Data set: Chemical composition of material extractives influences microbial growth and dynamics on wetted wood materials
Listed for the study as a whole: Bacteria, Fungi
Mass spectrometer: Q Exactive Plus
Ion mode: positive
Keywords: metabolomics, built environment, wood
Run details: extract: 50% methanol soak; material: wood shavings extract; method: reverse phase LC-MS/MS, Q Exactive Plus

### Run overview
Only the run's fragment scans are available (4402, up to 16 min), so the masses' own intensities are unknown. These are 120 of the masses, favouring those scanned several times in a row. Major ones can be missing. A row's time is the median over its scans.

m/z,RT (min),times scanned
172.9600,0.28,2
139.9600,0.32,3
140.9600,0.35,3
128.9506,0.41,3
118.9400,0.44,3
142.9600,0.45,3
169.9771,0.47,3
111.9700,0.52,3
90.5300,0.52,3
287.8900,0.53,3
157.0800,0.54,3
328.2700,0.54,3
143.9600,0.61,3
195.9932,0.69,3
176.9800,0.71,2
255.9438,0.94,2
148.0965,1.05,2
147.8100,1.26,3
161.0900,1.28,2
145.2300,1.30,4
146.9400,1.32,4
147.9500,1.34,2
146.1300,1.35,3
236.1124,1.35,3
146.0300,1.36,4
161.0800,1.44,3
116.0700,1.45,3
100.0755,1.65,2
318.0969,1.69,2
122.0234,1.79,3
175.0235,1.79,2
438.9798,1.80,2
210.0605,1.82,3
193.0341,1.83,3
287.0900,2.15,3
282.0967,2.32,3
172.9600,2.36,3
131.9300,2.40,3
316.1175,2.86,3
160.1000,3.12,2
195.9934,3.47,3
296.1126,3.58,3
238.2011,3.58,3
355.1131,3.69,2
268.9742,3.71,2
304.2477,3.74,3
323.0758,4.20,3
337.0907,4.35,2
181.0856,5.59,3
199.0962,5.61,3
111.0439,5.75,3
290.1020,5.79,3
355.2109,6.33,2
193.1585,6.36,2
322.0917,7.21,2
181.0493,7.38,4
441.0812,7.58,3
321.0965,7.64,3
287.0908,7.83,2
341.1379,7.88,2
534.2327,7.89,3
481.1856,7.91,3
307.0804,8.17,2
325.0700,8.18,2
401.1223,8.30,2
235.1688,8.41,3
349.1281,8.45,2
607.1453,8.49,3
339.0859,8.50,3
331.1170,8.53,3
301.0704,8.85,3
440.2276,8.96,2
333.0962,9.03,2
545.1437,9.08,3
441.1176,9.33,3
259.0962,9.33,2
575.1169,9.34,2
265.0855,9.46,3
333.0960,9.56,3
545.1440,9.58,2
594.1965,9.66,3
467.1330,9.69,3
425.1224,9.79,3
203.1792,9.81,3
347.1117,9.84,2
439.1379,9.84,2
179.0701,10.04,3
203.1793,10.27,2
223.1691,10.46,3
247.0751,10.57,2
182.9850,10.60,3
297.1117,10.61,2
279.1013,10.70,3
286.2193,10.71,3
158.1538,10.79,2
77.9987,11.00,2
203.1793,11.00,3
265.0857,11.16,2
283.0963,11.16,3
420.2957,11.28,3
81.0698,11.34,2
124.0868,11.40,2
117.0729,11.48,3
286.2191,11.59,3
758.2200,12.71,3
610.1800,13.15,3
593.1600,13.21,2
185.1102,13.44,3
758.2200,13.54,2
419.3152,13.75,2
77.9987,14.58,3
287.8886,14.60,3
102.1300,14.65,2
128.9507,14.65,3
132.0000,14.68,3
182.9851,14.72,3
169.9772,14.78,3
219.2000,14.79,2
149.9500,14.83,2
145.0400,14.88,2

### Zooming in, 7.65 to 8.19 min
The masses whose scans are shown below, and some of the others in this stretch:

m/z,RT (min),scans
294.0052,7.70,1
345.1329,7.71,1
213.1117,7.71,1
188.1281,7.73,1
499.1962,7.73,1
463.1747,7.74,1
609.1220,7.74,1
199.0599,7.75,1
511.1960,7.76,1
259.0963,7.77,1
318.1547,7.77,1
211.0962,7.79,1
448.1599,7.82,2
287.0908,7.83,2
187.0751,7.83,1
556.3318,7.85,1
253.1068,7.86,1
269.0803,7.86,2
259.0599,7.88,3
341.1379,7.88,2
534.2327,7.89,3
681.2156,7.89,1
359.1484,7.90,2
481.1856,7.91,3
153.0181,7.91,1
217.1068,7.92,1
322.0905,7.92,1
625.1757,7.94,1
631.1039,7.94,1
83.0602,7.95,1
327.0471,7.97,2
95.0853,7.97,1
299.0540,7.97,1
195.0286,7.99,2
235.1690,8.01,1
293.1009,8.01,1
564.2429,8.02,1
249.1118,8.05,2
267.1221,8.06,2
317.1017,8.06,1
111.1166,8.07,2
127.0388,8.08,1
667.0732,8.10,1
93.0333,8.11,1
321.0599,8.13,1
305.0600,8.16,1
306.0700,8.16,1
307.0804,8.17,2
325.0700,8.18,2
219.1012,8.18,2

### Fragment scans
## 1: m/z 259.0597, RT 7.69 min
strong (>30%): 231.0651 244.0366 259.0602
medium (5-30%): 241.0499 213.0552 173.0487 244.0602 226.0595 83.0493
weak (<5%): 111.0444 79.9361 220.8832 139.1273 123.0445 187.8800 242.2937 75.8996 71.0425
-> Ion C14H11O5+, likely [M+H]+ of C14H10O5; structure open. Estimated probability 0.85.
Peaks:
  m/z 111.0444 C6H7O2+ (loss of C8H4O3)
  m/z 123.0445 C7H7O2+ (loss of C7H4O3)
  m/z 213.0552 C13H9O3+ (loss of CH2O2)
  m/z 231.0651 C13H11O4+ (loss of CO)
  m/z 241.0499 C14H9O4+ (loss of H2O)
  m/z 244.0366 C13H8O5+•
  m/z 259.0602 C14H11O5+ (precursor)
Candidates for C14H10O5 [M+H]+, with the chance of each:
  Cc1c2cc(O)c(=O)cc-2oc2cc(O)c(O)cc12, p=19%
  none of these, p=81%

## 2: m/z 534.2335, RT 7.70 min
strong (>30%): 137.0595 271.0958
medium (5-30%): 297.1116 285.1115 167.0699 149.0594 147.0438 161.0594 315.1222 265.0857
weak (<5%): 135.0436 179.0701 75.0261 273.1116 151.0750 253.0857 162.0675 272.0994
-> Ion C27H36NO10+, likely [M+NH4]+ of C27H32O10; structure open. Estimated probability 0.98. Class: Dibenzylbutane lignans.
Peaks:
  m/z 135.0436 C8H7O2+
  m/z 137.0595 C8H9O2+
  m/z 147.0438 C9H7O2+
  m/z 149.0594 C9H9O2+
  m/z 161.0594 C10H9O2+
  m/z 167.0699 C9H11O3+
  m/z 265.0857 C17H13O3+
  m/z 271.0958 C16H15O4+
  m/z 285.1115 C17H17O4+
  m/z 297.1116 C18H17O4+
  m/z 315.1222 C18H19O5+
Candidates for C27H32O10 [M+NH4]+, with the chance of each:
  COc1cc(C(O)C(CO)Oc2ccc(C(O)C(CO)c3ccc(O)c(OC)c3)cc2OC)ccc1O, p=44%
  COc1cc(C(O)C(CO)Oc2ccc(C(O)C(CO)Oc3ccccc3OC)cc2OC)ccc1O, p=6%
  none of these, p=50%

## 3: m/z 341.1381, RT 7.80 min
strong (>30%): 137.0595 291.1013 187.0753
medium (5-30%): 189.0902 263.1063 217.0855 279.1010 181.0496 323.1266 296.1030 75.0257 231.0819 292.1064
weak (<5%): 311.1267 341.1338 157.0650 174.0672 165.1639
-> The ion is C20H21O5+. Estimated probability 1.00. Class: Furanoid lignans. May be an in-source fragment.
Peaks:
  m/z 137.0595 C8H9O2+
  m/z 181.0496 C9H9O4+ (loss of C11H12O)
  m/z 187.0753 C12H11O2+ (loss of C8H10O3)
  m/z 189.0902 C12H13O2+ (loss of C8H8O3)
  m/z 217.0855 C13H13O3+ (loss of C7H8O2)
  m/z 263.1063 C18H15O2+ (loss of C2H6O3)
  m/z 279.1010 C18H15O3+ (loss of C2H6O2)
  m/z 291.1013 C19H15O3+
  m/z 296.1030 C18H16O4+•
  m/z 311.1267 C19H19O4+ (loss of CH2O)
  m/z 323.1266 C20H19O4+ (loss of H2O)

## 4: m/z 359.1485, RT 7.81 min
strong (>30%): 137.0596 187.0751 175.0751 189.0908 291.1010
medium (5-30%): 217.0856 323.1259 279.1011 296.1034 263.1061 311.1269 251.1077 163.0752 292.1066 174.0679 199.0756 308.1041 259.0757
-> [M+H]+ of C20H22O6. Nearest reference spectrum pinoresinol, COc1cc(C2OCC3C(c4ccc(O)c(OC)c4)OCC23)ccc1O; the fit is partial, so an isomer is as likely. Belongs to Lignans, neolignans and related compounds > Furanoid lignans.
Peaks:
  m/z 137.0596 C8H9O2+
  m/z 175.0751 C11H11O2+ (loss of C9H12O4)
  m/z 187.0751 C12H11O2+ (loss of C8H12O4)
  m/z 189.0908 C12H13O2+ (loss of C8H10O4)
  m/z 199.0756 C13H11O2+ (loss of C7H12O4)
  m/z 217.0856 C13H13O3+ (loss of C7H10O3)
  m/z 259.0757 C18H11O2+
  m/z 263.1061 C18H15O2+
  m/z 279.1011 C18H15O3+
  m/z 291.1010 C19H15O3+
  m/z 296.1034 C18H16O4+•
  m/z 311.1269 C19H19O4+ (loss of CH4O2)

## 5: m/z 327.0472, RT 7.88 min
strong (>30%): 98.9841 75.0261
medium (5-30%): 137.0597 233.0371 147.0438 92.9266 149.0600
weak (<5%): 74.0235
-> The ion is C15H12NaO7+. This ion alone may not settle the call. Estimated probability 0.95.
Peaks:
  m/z 137.0597 C8H9O2+ (loss of C7H3NaO5)
  m/z 147.0438 C9H7O2+ (loss of C6H5NaO5)
  m/z 149.0600 C9H9O2+ (loss of C6H3NaO5)

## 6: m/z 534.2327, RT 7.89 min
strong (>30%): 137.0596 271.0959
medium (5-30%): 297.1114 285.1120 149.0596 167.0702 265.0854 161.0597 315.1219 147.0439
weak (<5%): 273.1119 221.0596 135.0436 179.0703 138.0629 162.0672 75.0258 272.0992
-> Ion C27H36NO10+, likely [M+NH4]+ of C27H32O10; structure open. Estimated probability 0.98. Class: Dibenzylbutane lignans.
Peaks:
  m/z 137.0596 C8H9O2+
  m/z 147.0439 C9H7O2+
  m/z 149.0596 C9H9O2+
  m/z 161.0597 C10H9O2+
  m/z 167.0702 C9H11O3+
  m/z 265.0854 C17H13O3+
  m/z 271.0959 C16H15O4+
  m/z 273.1119 C16H17O4+
  m/z 285.1120 C17H17O4+
  m/z 297.1114 C18H17O4+
  m/z 315.1219 C18H19O5+
Candidates for C27H32O10 [M+NH4]+, with the chance of each:
  COc1cc(C(O)C(CO)Oc2ccc(C(O)C(CO)c3ccc(O)c(OC)c3)cc2OC)ccc1O, p=44%
  COc1cc(C(O)C(CO)Oc2ccc(C(O)C(CO)Oc3ccccc3OC)cc2OC)ccc1O, p=6%
  none of these, p=50%

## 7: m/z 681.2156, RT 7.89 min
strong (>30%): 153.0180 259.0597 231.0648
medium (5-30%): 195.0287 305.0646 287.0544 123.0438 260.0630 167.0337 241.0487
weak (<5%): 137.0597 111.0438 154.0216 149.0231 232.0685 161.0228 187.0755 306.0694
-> Small ions: 123.0438 C7H7O2+. Formula candidates: C30H37N2O16+ 0.10. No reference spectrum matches.

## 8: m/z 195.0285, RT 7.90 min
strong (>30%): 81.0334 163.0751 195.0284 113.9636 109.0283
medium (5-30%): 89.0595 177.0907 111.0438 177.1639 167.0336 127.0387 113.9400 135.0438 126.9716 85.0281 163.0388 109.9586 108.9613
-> Best ion formula, uncertain: C9H7O5+. Estimated probability 0.65.
Peaks:
  m/z 81.0334 C5H5O+ (loss of C4H2O4)
  m/z 109.0283 C6H5O2+ (loss of C3H2O3)
  m/z 111.0438 C6H7O2+ (loss of C3O3)
  m/z 167.0336 C8H7O4+ (loss of CO)
  m/z 195.0284 C9H7O5+ (precursor)

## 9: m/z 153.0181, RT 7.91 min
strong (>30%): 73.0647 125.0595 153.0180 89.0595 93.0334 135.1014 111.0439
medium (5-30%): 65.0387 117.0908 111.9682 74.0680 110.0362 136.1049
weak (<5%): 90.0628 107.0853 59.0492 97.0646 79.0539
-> Best ion formula, uncertain: C7H5O4+. Much of the strong signal is not assigned to this ion.

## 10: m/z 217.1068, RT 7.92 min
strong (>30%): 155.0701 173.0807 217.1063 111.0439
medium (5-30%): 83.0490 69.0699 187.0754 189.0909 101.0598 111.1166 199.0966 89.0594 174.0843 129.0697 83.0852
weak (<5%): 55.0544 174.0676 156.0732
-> The ion is C10H17O5+. Estimated probability 0.99.
Peaks:
  m/z 55.0544 C4H7+ (loss of C6H10O5)
  m/z 69.0699 C5H9+ (loss of C5H8O5)
  m/z 83.0490 C5H7O+ (loss of C5H10O4)
  m/z 83.0852 C6H11+ (loss of C4H6O5)
  m/z 89.0594 C4H9O2+ (loss of C6H8O3)
  m/z 101.0598 C5H9O2+ (loss of C5H8O3)
  m/z 111.0439 C6H7O2+ (loss of C4H10O3)
  m/z 111.1166 C8H15+ (loss of C2H2O5)
  m/z 155.0701 C8H11O3+ (loss of C2H6O2)
  m/z 173.0807 C8H13O4+ (loss of C2H4O)
  m/z 199.0966 C10H15O4+ (loss of H2O)
  m/z 217.1063 C10H17O5+ (precursor)

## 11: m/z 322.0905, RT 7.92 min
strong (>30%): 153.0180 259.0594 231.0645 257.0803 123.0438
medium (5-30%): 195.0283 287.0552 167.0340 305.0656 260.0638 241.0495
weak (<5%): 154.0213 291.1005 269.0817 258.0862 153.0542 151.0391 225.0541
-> Ion C15H16NO7+, likely [M+NH4]+ of C15H12O7; structure open. Estimated probability 0.93.
Peaks:
  m/z 123.0438 C7H7O2+ (loss of C8H9NO5)
  m/z 153.0180 C7H5O4+ (loss of C8H11NO3)
  m/z 167.0340 C8H7O4+ (loss of C7H9NO3)
  m/z 195.0283 C9H7O5+ (loss of C6H9NO2)
  m/z 231.0645 C13H11O4+ (loss of C2H5NO3)
  m/z 241.0495 C14H9O4+
  m/z 259.0594 C14H11O5+ (loss of CH5NO2)
  m/z 287.0552 C15H11O6+ (loss of H2O + NH3)
  m/z 305.0656 C15H13O7+ (loss of NH3)
Candidates for C15H12O7 [M+NH4]+, with the chance of each:
  alphitonin, O=C1c2c(O)cc(O)cc2OC1(O)Cc1ccc(O)c(O)c1, p=10%
  none of these, p=90%

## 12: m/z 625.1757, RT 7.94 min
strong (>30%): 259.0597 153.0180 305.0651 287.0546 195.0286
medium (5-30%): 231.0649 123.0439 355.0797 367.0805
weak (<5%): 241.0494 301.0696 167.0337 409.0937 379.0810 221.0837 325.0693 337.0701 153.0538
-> The ion is C28H33O16+. Estimated probability 0.98. Class: Flavonoids.
Peaks:
  m/z 123.0439 C7H7O2+
  m/z 153.0180 C7H5O4+
  m/z 167.0337 C8H7O4+
  m/z 195.0286 C9H7O5+
  m/z 231.0649 C13H11O4+
  m/z 241.0494 C14H9O4+
  m/z 259.0597 C14H11O5+
  m/z 287.0546 C15H11O6+
  m/z 301.0696 C16H13O6+
  m/z 305.0651 C15H13O7+
  m/z 355.0797 C19H15O7+
  m/z 367.0805 C20H15O7+

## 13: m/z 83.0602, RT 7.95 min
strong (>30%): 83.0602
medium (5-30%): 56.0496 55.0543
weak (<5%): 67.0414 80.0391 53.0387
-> Ion C4H7N2+, likely [M+H]+ of C4H6N2; structure open.

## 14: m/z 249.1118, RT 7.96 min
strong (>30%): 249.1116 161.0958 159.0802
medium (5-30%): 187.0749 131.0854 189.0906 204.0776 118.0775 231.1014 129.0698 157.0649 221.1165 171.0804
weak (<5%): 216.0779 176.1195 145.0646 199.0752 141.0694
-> The ion is C14H17O4+. Estimated probability 1.00.
Peaks:
  m/z 118.0775 C9H10+•
  m/z 129.0698 C10H9+ (loss of C4H8O4)
  m/z 131.0854 C10H11+ (loss of C4H6O4)
  m/z 141.0694 C11H9+ (loss of C3H8O4)
  m/z 145.0646 C10H9O+ (loss of C4H8O3)
  m/z 157.0649 C11H9O+ (loss of C3H8O3)
  m/z 159.0802 C11H11O+ (loss of C3H6O3)
  m/z 161.0958 C11H13O+ (loss of C3H4O3)
  m/z 171.0804 C12H11O+ (loss of C2H6O3)
  m/z 187.0749 C12H11O2+ (loss of C2H6O2)
  m/z 189.0906 C12H13O2+ (loss of C2H4O2)
  m/z 199.0752 C13H11O2+
  m/z 204.0776 C12H12O3+•
  m/z 221.1165 C13H17O3+ (loss of CO)
  m/z 231.1014 C14H15O3+ (loss of H2O)
  m/z 249.1116 C14H17O4+ (precursor)

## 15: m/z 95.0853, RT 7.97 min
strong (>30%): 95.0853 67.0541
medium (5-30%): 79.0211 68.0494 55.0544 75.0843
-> The ion is C7H11+. May be an in-source fragment. Estimated probability 0.99.
Peaks:
  m/z 55.0544 C4H7+ (loss of C3H4)
  m/z 67.0541 C5H7+ (loss of C2H4)
  m/z 95.0853 C7H11+ (precursor)

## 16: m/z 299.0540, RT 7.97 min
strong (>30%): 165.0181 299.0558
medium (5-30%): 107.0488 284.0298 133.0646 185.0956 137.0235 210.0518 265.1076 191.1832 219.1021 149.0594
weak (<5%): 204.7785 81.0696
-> Best ion formula, uncertain: C16H11O6+. Estimated probability 0.57.
Peaks:
  m/z 137.0235 C7H5O3+ (loss of C9H6O3)
  m/z 165.0181 C8H5O4+ (loss of C8H6O2)
  m/z 299.0558 C16H11O6+ (precursor)

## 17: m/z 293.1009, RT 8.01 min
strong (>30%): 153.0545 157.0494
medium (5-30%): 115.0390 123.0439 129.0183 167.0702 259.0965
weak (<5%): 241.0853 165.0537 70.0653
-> Best ion formula, uncertain: C15H17O6+. Estimated probability 0.53.
Peaks:
  m/z 115.0390 C5H7O3+ (loss of C10H10O3)
  m/z 123.0439 C7H7O2+ (loss of C8H10O4)
  m/z 129.0183 C5H5O4+ (loss of C10H12O2)
  m/z 153.0545 C8H9O3+ (loss of C7H8O3)
  m/z 157.0494 C7H9O4+ (loss of C8H8O2)
  m/z 167.0702 C9H11O3+ (loss of C6H6O3)
Candidates for C15H16O6 [M+H]+, with the chance of each:
  Cc1oc(=O)c(Cc2c(O)c(C)c(C)oc2=O)c(O)c1C, p=11%
  none of these, p=89%

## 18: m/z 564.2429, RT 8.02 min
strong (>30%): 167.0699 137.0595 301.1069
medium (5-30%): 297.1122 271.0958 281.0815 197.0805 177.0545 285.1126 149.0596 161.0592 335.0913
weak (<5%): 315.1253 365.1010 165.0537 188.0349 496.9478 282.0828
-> Ion C28H38NO11+, likely [M+NH4]+ of C28H34O11; structure open. Estimated probability 0.96.
Peaks:
  m/z 137.0595 C8H9O2+
  m/z 149.0596 C9H9O2+
  m/z 161.0592 C10H9O2+
  m/z 165.0537 C9H9O3+
  m/z 167.0699 C9H11O3+
  m/z 177.0545 C10H9O3+
  m/z 197.0805 C10H13O4+
  m/z 271.0958 C16H15O4+
  m/z 281.0815 C17H13O4+
  m/z 285.1126 C17H17O4+
  m/z 297.1122 C18H17O4+
  m/z 301.1069 C17H17O5+

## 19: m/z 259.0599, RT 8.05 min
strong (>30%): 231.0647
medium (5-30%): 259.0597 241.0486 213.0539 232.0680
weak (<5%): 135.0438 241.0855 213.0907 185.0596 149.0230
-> The ion is C14H11O5+. Estimated probability 1.00.
Peaks:
  m/z 213.0539 C13H9O3+ (loss of CH2O2)
  m/z 231.0647 C13H11O4+ (loss of CO)
  m/z 241.0486 C14H9O4+ (loss of H2O)
  m/z 259.0597 C14H11O5+ (precursor)

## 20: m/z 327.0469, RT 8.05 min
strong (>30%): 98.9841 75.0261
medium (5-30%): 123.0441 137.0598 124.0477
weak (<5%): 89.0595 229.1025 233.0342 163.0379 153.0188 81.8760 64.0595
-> Comes out with scan 11, and together they fit one molecule, C15H12O7, as [M+NH4]+ there and [M+Na]+ here. The ion is then C15H12NaO7+.
Peaks:
  m/z 123.0441 C7H7O2+
  m/z 137.0598 C8H9O2+ (loss of C7H3NaO5)
  m/z 163.0379 C9H7O3+ (loss of C6H5NaO4)

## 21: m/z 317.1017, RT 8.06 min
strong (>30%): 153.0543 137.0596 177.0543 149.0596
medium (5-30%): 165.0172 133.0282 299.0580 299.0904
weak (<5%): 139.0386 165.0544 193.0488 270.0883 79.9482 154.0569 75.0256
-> Ion C17H17O6+, likely [M+H]+ of C17H16O6; structure open. Estimated probability 0.98.
Peaks:
  m/z 133.0282 C8H5O2+ (loss of C9H12O4)
  m/z 137.0596 C8H9O2+ (loss of C9H8O4)
  m/z 139.0386 C7H7O3+ (loss of C10H10O3)
  m/z 149.0596 C9H9O2+ (loss of C8H8O4)
  m/z 153.0543 C8H9O3+ (loss of C9H8O3)
  m/z 165.0172 C8H5O4+ (loss of C9H12O2)
  m/z 165.0544 C9H9O3+ (loss of C8H8O3)
  m/z 177.0543 C10H9O3+ (loss of C7H8O3)
  m/z 193.0488 C10H9O4+ (loss of C7H8O2)
  m/z 299.0904 C17H15O5+ (loss of H2O)

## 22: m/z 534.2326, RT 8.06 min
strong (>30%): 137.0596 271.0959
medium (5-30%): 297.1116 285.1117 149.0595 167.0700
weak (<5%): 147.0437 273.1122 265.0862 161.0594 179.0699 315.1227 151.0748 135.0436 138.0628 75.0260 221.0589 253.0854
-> Ion C27H36NO10+, likely [M+NH4]+ of C27H32O10; structure open. Estimated probability 0.98. Class: Dibenzylbutane lignans.
Peaks:
  m/z 137.0596 C8H9O2+
  m/z 147.0437 C9H7O2+
  m/z 149.0595 C9H9O2+
  m/z 161.0594 C10H9O2+
  m/z 167.0700 C9H11O3+
  m/z 179.0699 C10H11O3+
  m/z 265.0862 C17H13O3+
  m/z 271.0959 C16H15O4+
  m/z 273.1122 C16H17O4+
  m/z 285.1117 C17H17O4+
  m/z 297.1116 C18H17O4+
  m/z 315.1227 C18H19O5+
Candidates for C27H32O10 [M+NH4]+, with the chance of each:
  COc1cc(C(O)C(CO)Oc2ccc(C(O)C(CO)c3ccc(O)c(OC)c3)cc2OC)ccc1O, p=44%
  COc1cc(C(O)C(CO)Oc2ccc(C(O)C(CO)Oc3ccccc3OC)cc2OC)ccc1O, p=6%
  none of these, p=50%

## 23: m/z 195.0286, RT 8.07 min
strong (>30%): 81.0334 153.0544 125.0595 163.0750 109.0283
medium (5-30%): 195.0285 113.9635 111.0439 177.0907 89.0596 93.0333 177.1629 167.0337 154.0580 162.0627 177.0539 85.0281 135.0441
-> Best ion formula, uncertain: C9H7O5+.

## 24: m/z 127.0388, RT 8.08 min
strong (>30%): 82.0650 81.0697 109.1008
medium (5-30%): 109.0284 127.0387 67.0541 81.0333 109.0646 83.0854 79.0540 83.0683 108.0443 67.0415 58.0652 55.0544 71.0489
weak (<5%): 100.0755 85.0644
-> The ion is C6H7O3+. Much of the strong signal is not assigned to this ion.

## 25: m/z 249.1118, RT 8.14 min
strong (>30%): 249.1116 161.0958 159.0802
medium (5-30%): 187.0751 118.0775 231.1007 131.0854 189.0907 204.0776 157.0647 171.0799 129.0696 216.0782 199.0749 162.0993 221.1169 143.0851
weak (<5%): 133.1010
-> The ion is C14H17O4+. Estimated probability 1.00.
Peaks:
  m/z 118.0775 C9H10+•
  m/z 129.0696 C10H9+ (loss of C4H8O4)
  m/z 131.0854 C10H11+ (loss of C4H6O4)
  m/z 133.1010 C10H13+ (loss of C4H4O4)
  m/z 143.0851 C11H11+ (loss of C3H6O4)
  m/z 157.0647 C11H9O+ (loss of C3H8O3)
  m/z 159.0802 C11H11O+ (loss of C3H6O3)
  m/z 161.0958 C11H13O+ (loss of C3H4O3)
  m/z 171.0799 C12H11O+ (loss of C2H6O3)
  m/z 187.0751 C12H11O2+ (loss of C2H6O2)
  m/z 189.0907 C12H13O2+ (loss of C2H4O2)
  m/z 199.0749 C13H11O2+
  m/z 204.0776 C12H12O3+•
  m/z 221.1169 C13H17O3+ (loss of CO)
  m/z 231.1007 C14H15O3+ (loss of H2O)
  m/z 249.1116 C14H17O4+ (precursor)

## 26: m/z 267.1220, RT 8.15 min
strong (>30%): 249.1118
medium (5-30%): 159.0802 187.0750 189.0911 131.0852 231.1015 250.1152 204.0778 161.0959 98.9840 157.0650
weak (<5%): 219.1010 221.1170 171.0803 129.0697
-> Ion C14H19O5+, likely [M+H]+ of C14H18O5; structure open. Estimated probability 0.95.
Peaks:
  m/z 131.0852 C10H11+ (loss of C4H8O5)
  m/z 157.0650 C11H9O+
  m/z 159.0802 C11H11O+ (loss of C3H8O4)
  m/z 161.0959 C11H13O+ (loss of C3H6O4)
  m/z 187.0750 C12H11O2+
  m/z 189.0911 C12H13O2+ (loss of C2H6O3)
  m/z 219.1010 C13H15O3+ (loss of CH4O2)
  m/z 221.1170 C13H17O3+ (loss of CH2O2)
  m/z 231.1015 C14H15O3+ (loss of 2 H2O)
  m/z 249.1118 C14H17O4+ (loss of H2O)

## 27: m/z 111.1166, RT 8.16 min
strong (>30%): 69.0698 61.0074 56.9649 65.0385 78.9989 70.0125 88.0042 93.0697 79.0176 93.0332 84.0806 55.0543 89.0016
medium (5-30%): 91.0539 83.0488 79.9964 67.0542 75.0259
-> Mass differences fit C3H6 to 69.0698, C4H8 to 55.0543. Small ions: 69.0698 C5H9+, 67.0542 C5H7+, 55.0543 C4H7+. Formula: undetermined. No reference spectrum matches.

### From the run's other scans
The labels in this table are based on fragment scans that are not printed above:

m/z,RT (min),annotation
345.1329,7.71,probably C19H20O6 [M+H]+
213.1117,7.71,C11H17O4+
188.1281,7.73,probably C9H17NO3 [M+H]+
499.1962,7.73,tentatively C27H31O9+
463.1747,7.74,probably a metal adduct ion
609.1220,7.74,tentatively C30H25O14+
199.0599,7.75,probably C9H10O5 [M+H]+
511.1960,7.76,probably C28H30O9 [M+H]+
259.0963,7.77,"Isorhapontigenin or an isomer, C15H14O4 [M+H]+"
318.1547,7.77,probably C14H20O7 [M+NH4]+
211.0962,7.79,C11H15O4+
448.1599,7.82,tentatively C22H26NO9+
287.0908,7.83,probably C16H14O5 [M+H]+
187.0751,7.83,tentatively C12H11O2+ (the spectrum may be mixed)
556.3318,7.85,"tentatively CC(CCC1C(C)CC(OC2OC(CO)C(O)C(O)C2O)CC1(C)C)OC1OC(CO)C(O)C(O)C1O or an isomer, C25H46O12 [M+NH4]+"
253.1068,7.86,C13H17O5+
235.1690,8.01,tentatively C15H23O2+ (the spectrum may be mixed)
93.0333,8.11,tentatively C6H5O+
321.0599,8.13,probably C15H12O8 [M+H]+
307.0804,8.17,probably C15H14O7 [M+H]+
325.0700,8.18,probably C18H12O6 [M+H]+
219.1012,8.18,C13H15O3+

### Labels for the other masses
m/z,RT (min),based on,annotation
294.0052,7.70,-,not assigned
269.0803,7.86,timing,probably [M+H-H2O]+ of the molecule that gives 287.0908 (C16H14O5)
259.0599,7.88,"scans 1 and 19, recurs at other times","probably C14H10O5 [M+H]+ (perhaps background, or a peak's tail)"
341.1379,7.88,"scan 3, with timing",probably [M+H-H2O]+ of the molecule that gives 359.1484 (tentatively pinoresinol or an isomer)
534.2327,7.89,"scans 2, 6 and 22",probably C27H32O10 [M+NH4]+
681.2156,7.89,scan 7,not assigned
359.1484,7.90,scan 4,"tentatively pinoresinol or an isomer, C20H22O6 [M+H]+"
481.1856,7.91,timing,probably [M+H-2H2O]+ of the molecule that gives 534.2327 (C27H32O10)
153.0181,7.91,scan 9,tentatively C7H5O4+ (the spectrum may be mixed)
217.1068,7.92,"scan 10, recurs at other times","C10H17O5+ (perhaps background, or a peak's tail)"
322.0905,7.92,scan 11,probably C15H12O7 [M+NH4]+
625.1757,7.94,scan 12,C28H33O16+
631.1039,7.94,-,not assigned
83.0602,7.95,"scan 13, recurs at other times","probably C4H6N2 [M+H]+ (perhaps background, or a peak's tail)"
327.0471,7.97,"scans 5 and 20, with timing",probably [M+Na]+ of the molecule that gives 322.0905 (C15H12O7)
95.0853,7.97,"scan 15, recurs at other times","C7H11+ (perhaps background, or a peak's tail)"
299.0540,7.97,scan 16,tentatively C16H11O6+
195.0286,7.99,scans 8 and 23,tentatively C9H7O5+
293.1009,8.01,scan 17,tentatively C15H17O6+
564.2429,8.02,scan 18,probably C28H34O11 [M+NH4]+
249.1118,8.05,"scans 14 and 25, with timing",probably [M+H-H2O]+ of the molecule that gives 267.1221 (C14H18O5)
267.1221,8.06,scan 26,probably C14H18O5 [M+H]+
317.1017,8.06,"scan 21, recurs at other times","probably C17H16O6 [M+H]+ (perhaps background, or a peak's tail)"
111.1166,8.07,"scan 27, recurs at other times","not assigned (perhaps background, or a peak's tail)"
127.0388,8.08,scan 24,probably C6H7O3+ (the spectrum may be mixed)
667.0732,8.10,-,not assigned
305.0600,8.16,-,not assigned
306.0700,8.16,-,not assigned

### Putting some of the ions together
- At 7.83 min, 2 masses probably come from one molecule, C16H14O5: 287.0908 [M+H]+ and 269.0803 [M+H-H2O]+.
- At 7.89 min, 2 masses probably come from one molecule, C27H32O10: 534.2327 [M+NH4]+ and 481.1856 [M+H-2H2O]+.
- At 7.90 min, 2 masses probably come from one molecule, tentatively pinoresinol or an isomer (C20H22O6): 359.1484 [M+H]+ and 341.1379 [M+H-H2O]+.
- At 7.92 min, 2 masses probably come from one molecule, C15H12O7: 322.0905 [M+NH4]+ and 327.0471 [M+Na]+.
- At 8.06 min, 2 masses probably come from one molecule, C14H18O5: 267.1221 [M+H]+ and 249.1118 [M+H-H2O]+.